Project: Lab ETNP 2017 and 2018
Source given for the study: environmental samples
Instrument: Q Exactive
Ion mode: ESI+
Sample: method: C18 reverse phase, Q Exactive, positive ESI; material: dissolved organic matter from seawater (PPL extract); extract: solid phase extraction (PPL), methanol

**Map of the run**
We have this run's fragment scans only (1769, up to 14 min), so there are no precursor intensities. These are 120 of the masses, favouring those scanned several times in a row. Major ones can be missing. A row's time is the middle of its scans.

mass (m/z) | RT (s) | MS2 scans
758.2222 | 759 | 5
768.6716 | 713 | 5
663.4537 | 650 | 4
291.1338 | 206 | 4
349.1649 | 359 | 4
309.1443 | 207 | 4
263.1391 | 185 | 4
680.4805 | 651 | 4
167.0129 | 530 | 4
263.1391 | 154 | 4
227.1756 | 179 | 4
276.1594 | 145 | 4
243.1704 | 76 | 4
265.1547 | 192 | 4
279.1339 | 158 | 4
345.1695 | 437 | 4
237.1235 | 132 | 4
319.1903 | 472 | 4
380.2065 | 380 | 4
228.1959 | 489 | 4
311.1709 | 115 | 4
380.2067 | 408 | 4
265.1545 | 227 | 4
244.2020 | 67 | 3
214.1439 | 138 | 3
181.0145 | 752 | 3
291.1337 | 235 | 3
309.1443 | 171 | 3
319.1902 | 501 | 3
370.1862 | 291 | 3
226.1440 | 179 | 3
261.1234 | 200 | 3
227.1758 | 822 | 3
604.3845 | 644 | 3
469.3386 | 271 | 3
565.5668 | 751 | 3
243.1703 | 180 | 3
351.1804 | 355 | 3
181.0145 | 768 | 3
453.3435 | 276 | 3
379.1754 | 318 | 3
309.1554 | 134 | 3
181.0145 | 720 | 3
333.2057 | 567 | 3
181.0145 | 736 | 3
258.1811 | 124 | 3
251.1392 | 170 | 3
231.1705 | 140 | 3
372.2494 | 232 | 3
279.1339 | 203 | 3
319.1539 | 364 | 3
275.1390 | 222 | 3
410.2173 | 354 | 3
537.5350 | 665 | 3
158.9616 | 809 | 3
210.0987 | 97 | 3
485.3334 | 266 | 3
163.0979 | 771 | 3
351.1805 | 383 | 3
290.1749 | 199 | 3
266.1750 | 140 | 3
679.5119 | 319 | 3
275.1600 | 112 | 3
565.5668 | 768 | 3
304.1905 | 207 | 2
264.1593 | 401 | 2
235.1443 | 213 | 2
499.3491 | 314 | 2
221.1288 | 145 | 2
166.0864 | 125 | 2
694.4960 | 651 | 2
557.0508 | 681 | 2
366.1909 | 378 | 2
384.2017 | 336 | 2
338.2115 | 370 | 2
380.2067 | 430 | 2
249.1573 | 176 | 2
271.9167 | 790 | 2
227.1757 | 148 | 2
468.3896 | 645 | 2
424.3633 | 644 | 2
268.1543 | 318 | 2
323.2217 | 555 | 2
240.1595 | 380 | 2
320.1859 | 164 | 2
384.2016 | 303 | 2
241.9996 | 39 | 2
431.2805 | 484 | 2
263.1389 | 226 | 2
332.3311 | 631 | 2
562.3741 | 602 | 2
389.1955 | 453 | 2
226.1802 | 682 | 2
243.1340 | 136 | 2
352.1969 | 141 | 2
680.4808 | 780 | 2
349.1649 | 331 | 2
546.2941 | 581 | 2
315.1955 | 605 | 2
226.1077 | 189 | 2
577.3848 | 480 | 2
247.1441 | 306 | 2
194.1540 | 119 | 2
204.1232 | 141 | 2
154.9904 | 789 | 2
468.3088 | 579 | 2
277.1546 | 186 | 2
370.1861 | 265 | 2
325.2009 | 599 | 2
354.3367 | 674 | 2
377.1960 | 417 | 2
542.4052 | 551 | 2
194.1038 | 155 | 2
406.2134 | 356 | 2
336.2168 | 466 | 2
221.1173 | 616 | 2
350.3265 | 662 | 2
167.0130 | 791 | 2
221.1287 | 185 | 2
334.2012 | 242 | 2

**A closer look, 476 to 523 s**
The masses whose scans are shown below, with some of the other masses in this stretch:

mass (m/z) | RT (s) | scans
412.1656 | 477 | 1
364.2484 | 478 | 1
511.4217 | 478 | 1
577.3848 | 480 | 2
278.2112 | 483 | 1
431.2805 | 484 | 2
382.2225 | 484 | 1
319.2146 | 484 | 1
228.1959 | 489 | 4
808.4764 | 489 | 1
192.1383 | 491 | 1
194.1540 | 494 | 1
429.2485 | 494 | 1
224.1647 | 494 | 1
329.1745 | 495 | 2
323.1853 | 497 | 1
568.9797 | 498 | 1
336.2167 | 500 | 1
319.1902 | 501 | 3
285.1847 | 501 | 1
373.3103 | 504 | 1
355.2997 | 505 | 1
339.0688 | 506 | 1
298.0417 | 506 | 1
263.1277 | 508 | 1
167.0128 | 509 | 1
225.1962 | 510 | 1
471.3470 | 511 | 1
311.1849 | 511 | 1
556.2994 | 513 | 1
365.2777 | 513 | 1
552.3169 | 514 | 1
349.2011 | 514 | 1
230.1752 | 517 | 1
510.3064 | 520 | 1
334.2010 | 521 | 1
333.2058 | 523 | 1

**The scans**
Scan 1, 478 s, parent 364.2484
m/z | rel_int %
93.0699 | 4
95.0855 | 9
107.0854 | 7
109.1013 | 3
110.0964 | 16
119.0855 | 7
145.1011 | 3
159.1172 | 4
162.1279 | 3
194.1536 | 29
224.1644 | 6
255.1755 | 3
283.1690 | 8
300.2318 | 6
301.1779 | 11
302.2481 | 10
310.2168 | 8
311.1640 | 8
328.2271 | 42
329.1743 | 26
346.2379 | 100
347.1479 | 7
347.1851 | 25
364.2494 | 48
Composition C21H34NO4+; not identified further. Estimated probability 1.00.
Annotated peaks:
  364.2494 = C21H34NO4+ (precursor)
  346.2379 = C21H32NO3+ (H2O lost)
  328.2271 = C21H30NO2+ (2 H2O lost)
  310.2168 = C21H28NO+ (3 H2O lost)
  302.2481 = C20H32NO+ (CH2O3 lost)
  300.2318 = C20H30NO+ (CH2O2 + H2O lost)
  283.1690 = C19H23O2+
  224.1644 = C13H22NO2+ (C8H12O2 lost)
  194.1536 = C12H20NO+ (C9H14O3 lost)
  119.0855 = C9H11+
  110.0964 = C7H12N+
  107.0854 = C8H11+
  95.0855 = C7H11+
  93.0699 = C7H9+

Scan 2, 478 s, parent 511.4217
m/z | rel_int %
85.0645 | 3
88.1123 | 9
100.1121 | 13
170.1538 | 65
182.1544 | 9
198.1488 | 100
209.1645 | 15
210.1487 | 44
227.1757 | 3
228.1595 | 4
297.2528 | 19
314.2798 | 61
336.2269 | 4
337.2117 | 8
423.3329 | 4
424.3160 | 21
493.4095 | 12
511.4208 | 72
Likely formula C28H54N4O4 ([M+H]+, ion C28H55N4O4+). Estimated probability 0.97.
Chance of each structure for C28H54N4O4 [M+H]+:
  CCCCCNC(=O)CCCCC(=O)NCCCCCCNC(=O)CCCCC(=O)NCCCCC (in silico): 0.17
  not listed: 0.83
Annotated peaks:
  511.4208 = C28H55N4O4+ (precursor)
  493.4095 = C28H53N4O3+ (H2O lost)
  424.3160 = C23H42N3O4+ (C5H13N lost)
  423.3329 = C23H43N4O3+ (C5H12O lost)
  314.2798 = C17H36N3O2+ (C11H19NO2 lost)
  297.2528 = C17H33N2O2+
  228.1595 = C12H22NO3+
  210.1487 = C12H20NO2+
  209.1645 = C12H21N2O+
  198.1488 = C11H20NO2+
  182.1544 = C11H20NO+
  170.1538 = C10H20NO+
  100.1121 = C6H14N+
  88.1123 = C5H14N+

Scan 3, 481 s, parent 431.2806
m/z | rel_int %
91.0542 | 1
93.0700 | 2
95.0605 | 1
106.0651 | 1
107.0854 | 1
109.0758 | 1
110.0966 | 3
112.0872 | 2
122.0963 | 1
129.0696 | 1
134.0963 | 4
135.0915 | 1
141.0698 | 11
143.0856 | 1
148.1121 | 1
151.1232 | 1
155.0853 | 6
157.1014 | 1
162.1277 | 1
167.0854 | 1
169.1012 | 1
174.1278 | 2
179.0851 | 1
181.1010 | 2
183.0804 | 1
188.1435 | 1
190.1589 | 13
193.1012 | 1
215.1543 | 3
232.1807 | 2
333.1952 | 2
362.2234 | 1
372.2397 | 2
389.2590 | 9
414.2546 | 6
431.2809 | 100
Likely formula C27H34N4O ([M+H]+, ion C27H35N4O+). Estimated probability 0.87. Class: Naphthalenes.
Annotated peaks:
  431.2809 = C27H35N4O+ (precursor)
  414.2546 = C27H32N3O+ (NH3 lost)
  389.2590 = C26H33N2O+ (CH2N2 lost)
  362.2234 = C23H28N3O+ (C4H7N lost)
  333.1952 = C22H25N2O+ (C5H10N2 lost)
  232.1807 = C14H22N3+ (C13H13NO lost)
  215.1543 = C14H19N2+
  193.1012 = C15H13+
  190.1589 = C13H20N+
  188.1435 = C13H18N+
  183.0804 = C13H11O+
  181.1010 = C14H13+
  179.0851 = C14H11+
  174.1278 = C12H16N+
  169.1012 = C13H13+
  167.0854 = C13H11+
  162.1277 = C11H16N+
  157.1014 = C12H13+
  155.0853 = C12H11+
  151.1232 = C9H15N2+
  148.1121 = C10H14N+
  143.0856 = C11H11+
  141.0698 = C11H9+
  135.0915 = C8H11N2+
  134.0963 = C9H12N+
  129.0696 = C10H9+
  122.0963 = C8H12N+
  112.0872 = C5H10N3+
  110.0966 = C7H12N+
  109.0758 = C6H9N2+
  107.0854 = C8H11+
  106.0651 = C7H8N+
  95.0605 = C5H7N2+
  93.0700 = C7H9+
  91.0542 = C7H7+

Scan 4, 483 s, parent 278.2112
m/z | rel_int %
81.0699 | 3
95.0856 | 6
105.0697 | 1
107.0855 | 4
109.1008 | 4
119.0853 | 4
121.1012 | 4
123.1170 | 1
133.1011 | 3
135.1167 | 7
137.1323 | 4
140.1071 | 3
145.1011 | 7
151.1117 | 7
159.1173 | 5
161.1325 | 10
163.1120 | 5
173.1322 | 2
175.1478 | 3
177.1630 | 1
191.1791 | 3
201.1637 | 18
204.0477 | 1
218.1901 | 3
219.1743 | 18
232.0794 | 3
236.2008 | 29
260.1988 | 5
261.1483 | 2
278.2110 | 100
Likely formula C17H27NO2 ([M+H]+, ion C17H28NO2+). Estimated probability 0.90.
Annotated peaks:
  278.2110 = C17H28NO2+ (precursor)
  236.2008 = C15H26NO+ (C2H2O lost)
  219.1743 = C15H23O+ (C2H5NO lost)
  218.1901 = C15H24N+ (C2H4O2 lost)
  201.1637 = C15H21+ (C2H7NO2 lost)
  191.1791 = C14H23+ (C3H5NO2 lost)
  177.1630 = C13H21+ (C4H7NO2 lost)
  175.1478 = C13H19+ (C4H9NO2 lost)
  173.1322 = C13H17+ (C4H11NO2 lost)
  163.1120 = C11H15O+ (C6H13NO lost)
  161.1325 = C12H17+ (C5H11NO2 lost)
  159.1173 = C12H15+ (C5H13NO2 lost)
  151.1117 = C10H15O+ (C7H13NO lost)
  145.1011 = C11H13+ (C6H15NO2 lost)
  140.1071 = C8H14NO+ (C9H14O lost)
  137.1323 = C10H17+ (C7H11NO2 lost)
  135.1167 = C10H15+ (C7H13NO2 lost)
  133.1011 = C10H13+ (C7H15NO2 lost)
  121.1012 = C9H13+ (C8H15NO2 lost)
  119.0853 = C9H11+ (C8H17NO2 lost)
  109.1008 = C8H13+ (C9H15NO2 lost)
  107.0855 = C8H11+ (C9H17NO2 lost)
  95.0856 = C7H11+ (C10H17NO2 lost)
  81.0699 = C6H9+ (C11H19NO2 lost)

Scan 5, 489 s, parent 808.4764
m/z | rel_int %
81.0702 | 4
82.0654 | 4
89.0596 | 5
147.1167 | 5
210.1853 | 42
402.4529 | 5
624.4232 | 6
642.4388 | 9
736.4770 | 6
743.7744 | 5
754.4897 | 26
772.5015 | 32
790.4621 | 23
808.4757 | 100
Mass differences fit HCl to 772.5015. Fragments with one fitting formula: 147.1167 C11H15+, 89.0596 C4H9O2+, 82.0654 C5H8N+, 81.0702 C6H9+.

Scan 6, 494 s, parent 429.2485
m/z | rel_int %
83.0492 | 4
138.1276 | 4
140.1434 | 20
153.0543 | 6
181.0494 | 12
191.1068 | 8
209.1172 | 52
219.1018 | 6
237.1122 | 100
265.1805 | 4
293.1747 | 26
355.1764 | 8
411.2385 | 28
Likely formula C22H36O8 ([M+H]+, ion C22H37O8+). Estimated probability 0.91.
Annotated peaks:
  411.2385 = C22H35O7+ (H2O lost)
  355.1764 = C18H27O7+ (C4H10O lost)
  293.1747 = C17H25O4+ (C5H12O4 lost)
  237.1122 = C13H17O4+ (C9H20O4 lost)
  219.1018 = C13H15O3+
  209.1172 = C12H17O3+
  191.1068 = C12H15O2+
  181.0494 = C9H9O4+
  153.0543 = C8H9O3+

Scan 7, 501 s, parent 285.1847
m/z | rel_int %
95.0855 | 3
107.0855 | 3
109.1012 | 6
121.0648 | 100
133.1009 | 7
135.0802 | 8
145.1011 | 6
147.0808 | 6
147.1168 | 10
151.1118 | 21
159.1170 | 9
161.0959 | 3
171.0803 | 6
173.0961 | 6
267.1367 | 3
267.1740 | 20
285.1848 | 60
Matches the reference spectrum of Androsta-1,4-Dien-3,17-Dione. Formula C19H24O2, ion [M+H]+, structure C1CC(=O)C2(C)CCC3C(CCC4=CC(=O)C=CC43C)C12. Isomers are not excluded. Belongs to Lipids and lipid-like molecules > Steroids and steroid derivatives.
Annotated peaks:
  285.1848 = C19H25O2+ (precursor)
  267.1740 = C19H23O+ (H2O lost)
  173.0961 = C12H13O+ (C7H12O lost)
  171.0803 = C12H11O+ (C7H14O lost)
  159.1170 = C12H15+ (C7H10O2 lost)
  151.1118 = C10H15O+ (C9H10O lost)
  147.1168 = C11H15+ (C8H10O2 lost)
  147.0808 = C10H11O+ (C9H14O lost)
  145.1011 = C11H13+ (C8H12O2 lost)
  135.0802 = C9H11O+ (C10H14O lost)
  133.1009 = C10H13+ (C9H12O2 lost)
  121.0648 = C8H9O+ (C11H16O lost)
  109.1012 = C8H13+ (C11H12O2 lost)
  107.0855 = C8H11+ (C11H14O2 lost)
  95.0855 = C7H11+ (C12H14O2 lost)

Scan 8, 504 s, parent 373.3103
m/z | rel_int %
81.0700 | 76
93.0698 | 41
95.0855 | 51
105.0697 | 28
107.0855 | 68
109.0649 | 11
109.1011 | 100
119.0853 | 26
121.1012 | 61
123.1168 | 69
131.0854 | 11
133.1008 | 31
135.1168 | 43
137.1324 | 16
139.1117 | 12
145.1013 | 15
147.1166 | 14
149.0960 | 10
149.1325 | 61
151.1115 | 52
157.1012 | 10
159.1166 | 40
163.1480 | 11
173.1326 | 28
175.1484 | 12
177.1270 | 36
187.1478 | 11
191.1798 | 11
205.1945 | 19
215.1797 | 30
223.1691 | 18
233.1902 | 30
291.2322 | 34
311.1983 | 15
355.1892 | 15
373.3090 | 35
Tentative composition C25H41O2+. Estimated probability 0.72.
Annotated peaks:
  373.3090 = C25H41O2+ (precursor)
  291.2322 = C19H31O2+ (C6H10 lost)
  233.1902 = C16H25O+ (C9H16O lost)
  223.1691 = C14H23O2+ (C11H18 lost)
  215.1797 = C16H23+ (C9H18O2 lost)
  205.1945 = C15H25+ (C10H16O2 lost)
  191.1798 = C14H23+ (C11H18O2 lost)
  187.1478 = C14H19+ (C11H22O2 lost)
  177.1270 = C12H17O+ (C13H24O lost)
  175.1484 = C13H19+ (C12H22O2 lost)
  173.1326 = C13H17+
  163.1480 = C12H19+
  159.1166 = C12H15+
  157.1012 = C12H13+
  151.1115 = C10H15O+
  149.1325 = C11H17+
  149.0960 = C10H13O+
  147.1166 = C11H15+
  145.1013 = C11H13+
  139.1117 = C9H15O+
  137.1324 = C10H17+
  135.1168 = C10H15+
  133.1008 = C10H13+
  131.0854 = C10H11+
  123.1168 = C9H15+
  121.1012 = C9H13+
  119.0853 = C9H11+
  109.1011 = C8H13+
  109.0649 = C7H9O+
  107.0855 = C8H11+
  105.0697 = C8H9+
  95.0855 = C7H11+
  93.0698 = C7H9+
  81.0700 = C6H9+

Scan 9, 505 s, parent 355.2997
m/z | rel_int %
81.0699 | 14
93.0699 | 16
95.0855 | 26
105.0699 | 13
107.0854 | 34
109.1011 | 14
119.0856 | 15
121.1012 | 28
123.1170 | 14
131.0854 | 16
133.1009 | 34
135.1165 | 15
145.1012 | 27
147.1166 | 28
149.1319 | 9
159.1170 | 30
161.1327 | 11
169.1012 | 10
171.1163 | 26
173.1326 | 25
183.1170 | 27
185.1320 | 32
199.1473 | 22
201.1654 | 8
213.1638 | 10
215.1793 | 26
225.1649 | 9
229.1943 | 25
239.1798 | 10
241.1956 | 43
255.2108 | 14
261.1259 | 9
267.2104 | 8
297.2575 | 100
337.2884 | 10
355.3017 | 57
Composition C25H39O+; not identified further. Estimated probability 1.00.
Annotated peaks:
  355.3017 = C25H39O+ (precursor)
  337.2884 = C25H37+ (H2O lost)
  297.2575 = C22H33+ (C3H6O lost)
  267.2104 = C20H27+ (C5H12O lost)
  255.2108 = C19H27+ (C6H12O lost)
  241.1956 = C18H25+ (C7H14O lost)
  239.1798 = C18H23+ (C7H16O lost)
  229.1943 = C17H25+ (C8H14O lost)
  215.1793 = C16H23+ (C9H16O lost)
  213.1638 = C16H21+ (C9H18O lost)
  199.1473 = C15H19+ (C10H20O lost)
  185.1320 = C14H17+ (C11H22O lost)
  183.1170 = C14H15+ (C11H24O lost)
  173.1326 = C13H17+ (C12H22O lost)
  171.1163 = C13H15+ (C12H24O lost)
  169.1012 = C13H13+ (C12H26O lost)
  161.1327 = C12H17+ (C13H22O lost)
  159.1170 = C12H15+ (C13H24O lost)
  149.1319 = C11H17+
  147.1166 = C11H15+
  145.1012 = C11H13+
  135.1165 = C10H15+
  133.1009 = C10H13+
  131.0854 = C10H11+
  123.1170 = C9H15+
  121.1012 = C9H13+
  119.0856 = C9H11+
  109.1011 = C8H13+
  107.0854 = C8H11+
  105.0699 = C8H9+
  95.0855 = C7H11+
  93.0699 = C7H9+
  81.0699 = C6H9+

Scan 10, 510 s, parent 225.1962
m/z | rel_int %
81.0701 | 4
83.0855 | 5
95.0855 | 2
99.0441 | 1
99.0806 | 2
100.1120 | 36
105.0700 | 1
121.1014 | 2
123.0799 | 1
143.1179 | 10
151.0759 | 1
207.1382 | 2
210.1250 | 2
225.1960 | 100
Dicyclohexylurea, O=C(NC1CCCCC1)NC1CCCCC1; C13H24N2O, [M+H]+. No standard was run. Estimated probability 0.95. Class: Organic carbonic acids and derivatives.
Chance of each structure for C13H24N2O [M+H]+:
  Dicyclohexylurea, O=C(NC1CCCCC1)NC1CCCCC1: 0.95
  not listed: 0.05
Annotated peaks:
  225.1960 = C13H25N2O+ (precursor)
  143.1179 = C7H15N2O+ (piece *NC(=O)NC1CCCCC1)
  121.1014 = C9H13+ (C4H12N2O lost)
  100.1120 = C6H14N+ (piece *NC1CCCCC1)
  99.0806 = C6H11O+ (C7H14N2 lost)
  95.0855 = C7H11+ (C6H14N2O lost)
  83.0855 = C6H11+ (piece *C1CCCCC1)
  81.0701 = C6H9+ (C7H16N2O lost)

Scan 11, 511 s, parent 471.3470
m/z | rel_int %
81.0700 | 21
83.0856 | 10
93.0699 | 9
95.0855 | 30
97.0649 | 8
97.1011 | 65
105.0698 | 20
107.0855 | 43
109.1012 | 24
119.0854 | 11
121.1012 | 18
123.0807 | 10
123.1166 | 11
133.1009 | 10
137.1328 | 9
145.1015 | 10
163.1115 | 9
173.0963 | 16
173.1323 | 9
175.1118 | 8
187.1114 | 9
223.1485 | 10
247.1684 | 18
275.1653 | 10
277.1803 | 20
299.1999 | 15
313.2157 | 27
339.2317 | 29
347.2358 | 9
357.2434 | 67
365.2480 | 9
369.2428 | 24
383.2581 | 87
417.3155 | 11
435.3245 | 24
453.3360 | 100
Composition C30H47O4+; not identified further. Estimated probability 1.00.
Annotated peaks:
  453.3360 = C30H45O3+ (H2O lost)
  435.3245 = C30H43O2+ (2 H2O lost)
  417.3155 = C30H41O+ (3 H2O lost)
  383.2581 = C25H35O3+ (C5H12O lost)
  369.2428 = C24H33O3+ (C6H14O lost)
  357.2434 = C23H33O3+ (C7H14O lost)
  339.2317 = C23H31O2+ (C7H16O2 lost)
  313.2157 = C21H29O2+ (C9H18O2 lost)
  299.1999 = C20H27O2+ (C10H20O2 lost)
  277.1803 = C17H25O3+ (C13H22O lost)
  247.1684 = C16H23O2+
  223.1485 = C17H19+
  187.1114 = C13H15O+
  175.1118 = C12H15O+
  173.1323 = C13H17+
  173.0963 = C12H13O+
  163.1115 = C11H15O+
  145.1015 = C11H13+
  137.1328 = C10H17+
  133.1009 = C10H13+
  123.1166 = C9H15+
  123.0807 = C8H11O+
  121.1012 = C9H13+
  119.0854 = C9H11+
  109.1012 = C8H13+
  107.0855 = C8H11+
  105.0698 = C8H9+
  97.1011 = C7H13+
  97.0649 = C6H9O+
  95.0855 = C7H11+
  93.0699 = C7H9+
  83.0856 = C6H11+
  81.0700 = C6H9+

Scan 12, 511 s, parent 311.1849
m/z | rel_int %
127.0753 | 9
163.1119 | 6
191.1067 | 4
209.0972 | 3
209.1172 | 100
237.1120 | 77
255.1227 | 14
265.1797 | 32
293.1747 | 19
Composition C17H27O5+; not identified further. Estimated probability 0.94.
Annotated peaks:
  293.1747 = C17H25O4+ (H2O lost)
  265.1797 = C16H25O3+ (CH2O2 lost)
  255.1227 = C13H19O5+ (C4H8 lost)
  237.1120 = C13H17O4+ (C4H10O lost)
  209.1172 = C12H17O3+ (C5H10O2 lost)
  163.1119 = C11H15O+ (C6H12O4 lost)
  127.0753 = C7H11O2+ (C10H16O3 lost)

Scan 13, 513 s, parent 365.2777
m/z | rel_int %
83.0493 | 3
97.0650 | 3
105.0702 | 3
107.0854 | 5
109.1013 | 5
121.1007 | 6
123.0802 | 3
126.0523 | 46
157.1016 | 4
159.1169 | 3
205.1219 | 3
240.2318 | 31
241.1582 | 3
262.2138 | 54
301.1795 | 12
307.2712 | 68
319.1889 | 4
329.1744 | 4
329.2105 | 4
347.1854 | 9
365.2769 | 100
[M+Na]+ of C19H38N2O3: Lauramidopropyl betaine, CCCCCCCCCCCC(=O)NCCC[N+](C)(C)CC(=O)[O-], or an isomer much like it. Estimated probability 0.91. Class: Carboxylic acids and derivatives.
Annotated peaks:
  365.2769 = C19H38N2NaO3+ (precursor)
  307.2712 = C17H36N2NaO+ (C2H2O2 lost)
  262.2138 = C15H29NNaO+ (C4H9NO2 lost)
  240.2318 = C15H30NO+ (C4H8NNaO2 lost)
  159.1169 = C12H15+
  157.1016 = C12H13+
  126.0523 = C4H9NNaO2+
  123.0802 = C8H11O+
  121.1007 = C9H13+
  109.1013 = C8H13+
  107.0854 = C8H11+
  105.0702 = C8H9+
  97.0650 = C6H9O+
  83.0493 = C5H7O+

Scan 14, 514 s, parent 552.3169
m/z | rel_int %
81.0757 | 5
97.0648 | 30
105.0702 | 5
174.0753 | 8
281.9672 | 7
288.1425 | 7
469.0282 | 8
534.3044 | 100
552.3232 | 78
Fragments with one fitting formula: 105.0702 C8H9+, 97.0648 C6H9O+.

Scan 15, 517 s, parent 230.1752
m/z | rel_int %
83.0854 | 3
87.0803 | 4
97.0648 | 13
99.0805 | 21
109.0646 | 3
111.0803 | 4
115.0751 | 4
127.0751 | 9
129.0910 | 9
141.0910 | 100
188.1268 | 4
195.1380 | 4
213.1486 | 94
Likely formula C12H20O3 ([M+NH4]+, ion C12H24NO3+). Estimated probability 0.94.
Annotated peaks:
  213.1486 = C12H21O3+ (NH3 lost)
  141.0910 = C8H13O2+ (C4H11NO lost)
  129.0910 = C7H13O2+ (C5H11NO lost)
  127.0751 = C7H11O2+ (C5H13NO lost)
  99.0805 = C6H11O+ (C6H13NO2 lost)
  97.0648 = C6H9O+ (C6H15NO2 lost)
  87.0803 = C5H11O+ (C7H13NO2 lost)

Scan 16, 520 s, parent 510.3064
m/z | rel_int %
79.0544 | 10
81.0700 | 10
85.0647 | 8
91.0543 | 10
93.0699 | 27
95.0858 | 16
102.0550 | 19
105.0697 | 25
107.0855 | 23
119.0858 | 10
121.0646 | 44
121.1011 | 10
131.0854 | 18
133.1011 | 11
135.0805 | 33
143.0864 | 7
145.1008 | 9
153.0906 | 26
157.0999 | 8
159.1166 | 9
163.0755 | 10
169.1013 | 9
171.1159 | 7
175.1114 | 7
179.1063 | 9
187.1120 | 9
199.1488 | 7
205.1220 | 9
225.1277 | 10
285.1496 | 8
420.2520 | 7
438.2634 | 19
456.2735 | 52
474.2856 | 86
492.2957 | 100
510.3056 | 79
Composition C27H44NO8+; not identified further. Estimated probability 1.00.
Annotated peaks:
  510.3056 = C27H44NO8+ (precursor)
  492.2957 = C27H42NO7+ (H2O lost)
  474.2856 = C27H40NO6+ (2 H2O lost)
  456.2735 = C27H38NO5+ (3 H2O lost)
  438.2634 = C27H36NO4+
  420.2520 = C27H34NO3+
  225.1277 = C16H17O+
  205.1220 = C13H17O2+
  199.1488 = C15H19+
  187.1120 = C13H15O+
  179.1063 = C11H15O2+
  175.1114 = C12H15O+
  171.1159 = C13H15+
  169.1013 = C13H13+
  163.0755 = C10H11O2+
  159.1166 = C12H15+
  153.0906 = C9H13O2+
  145.1008 = C11H13+
  143.0864 = C11H11+
  135.0805 = C9H11O+
  133.1011 = C10H13+
  131.0854 = C10H11+
  121.1011 = C9H13+
  121.0646 = C8H9O+
  119.0858 = C9H11+
  107.0855 = C8H11+
  105.0697 = C8H9+
  102.0550 = C4H8NO2+
  95.0858 = C7H11+
  93.0699 = C7H9+
  91.0543 = C7H7+
  85.0647 = C5H9O+
  81.0700 = C6H9+
  79.0544 = C6H7+

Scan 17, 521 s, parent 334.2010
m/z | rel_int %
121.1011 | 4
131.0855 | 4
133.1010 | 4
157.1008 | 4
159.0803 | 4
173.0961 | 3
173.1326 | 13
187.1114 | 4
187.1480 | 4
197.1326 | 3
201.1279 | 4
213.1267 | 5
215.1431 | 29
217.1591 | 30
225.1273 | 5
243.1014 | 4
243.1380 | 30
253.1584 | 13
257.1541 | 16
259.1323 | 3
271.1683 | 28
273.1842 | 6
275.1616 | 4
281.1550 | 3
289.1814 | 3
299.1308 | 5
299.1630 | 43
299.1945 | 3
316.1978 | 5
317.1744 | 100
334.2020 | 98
Likely formula C19H24O4 ([M+NH4]+, ion C19H28NO4+). Estimated probability 0.92.
Annotated peaks:
  334.2020 = C19H28NO4+ (precursor)
  317.1744 = C19H25O4+ (NH3 lost)
  273.1842 = C18H25O2+ (CH3NO2 lost)
  271.1683 = C18H23O2+ (CH5NO2 lost)
  257.1541 = C17H21O2+ (C2H7NO2 lost)
  253.1584 = C18H21O+
  243.1380 = C16H19O2+ (C3H9NO2 lost)
  225.1273 = C16H17O+
  217.1591 = C15H21O+ (C4H7NO3 lost)
  215.1431 = C15H19O+ (C4H9NO3 lost)
  213.1267 = C15H17O+ (C4H11NO3 lost)
  201.1279 = C14H17O+ (C5H11NO3 lost)
  187.1114 = C13H15O+ (C6H13NO3 lost)
  173.1326 = C13H17+ (C6H11NO4 lost)
  159.0803 = C11H11O+ (C8H17NO3 lost)
  133.1010 = C10H13+

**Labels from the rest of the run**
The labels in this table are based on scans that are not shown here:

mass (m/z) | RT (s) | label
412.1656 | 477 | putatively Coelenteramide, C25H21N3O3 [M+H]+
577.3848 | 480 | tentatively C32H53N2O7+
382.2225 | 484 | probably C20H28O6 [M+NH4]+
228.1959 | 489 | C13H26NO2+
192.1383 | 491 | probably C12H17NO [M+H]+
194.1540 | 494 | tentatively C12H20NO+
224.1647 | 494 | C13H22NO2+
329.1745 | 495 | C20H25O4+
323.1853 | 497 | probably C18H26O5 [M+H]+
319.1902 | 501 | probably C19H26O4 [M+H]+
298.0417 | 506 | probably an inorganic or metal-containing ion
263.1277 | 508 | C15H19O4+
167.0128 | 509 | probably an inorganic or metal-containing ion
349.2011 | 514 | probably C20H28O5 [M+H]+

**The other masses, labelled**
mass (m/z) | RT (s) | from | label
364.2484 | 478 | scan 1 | C21H34NO4+
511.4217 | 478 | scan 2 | probably C28H54N4O4 [M+H]+
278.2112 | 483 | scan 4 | probably C17H27NO2 [M+H]+
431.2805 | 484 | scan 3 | probably C27H34N4O [M+H]+
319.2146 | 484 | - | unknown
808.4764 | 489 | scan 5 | unknown
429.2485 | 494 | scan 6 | probably C22H36O8 [M+H]+
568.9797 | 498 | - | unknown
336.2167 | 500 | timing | probably [M+NH4]+ of the molecule that gives 319.1902 (C19H26O4)
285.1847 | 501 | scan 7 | putatively Androsta-1,4-Dien-3,17-Dione, C19H24O2 [M+H]+
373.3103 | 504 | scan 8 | tentatively C25H41O2+
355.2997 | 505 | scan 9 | C25H39O+
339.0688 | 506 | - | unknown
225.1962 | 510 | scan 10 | Dicyclohexylurea, C13H24N2O [M+H]+, usually a lab contaminant
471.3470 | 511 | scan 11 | C30H47O4+
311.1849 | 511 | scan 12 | C17H27O5+
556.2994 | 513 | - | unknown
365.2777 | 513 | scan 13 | Lauramidopropyl betaine or an isomer, C19H38N2O3 [M+Na]+, usually a lab contaminant
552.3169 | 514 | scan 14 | unknown
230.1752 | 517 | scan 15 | probably C12H20O3 [M+NH4]+
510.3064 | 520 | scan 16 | C27H44NO8+
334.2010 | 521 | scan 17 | probably C19H24O4 [M+NH4]+
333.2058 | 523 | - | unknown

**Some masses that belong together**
- At 501 s, 2 masses probably come from one molecule, C19H26O4: 319.1902 [M+H]+ and 336.2167 [M+NH4]+.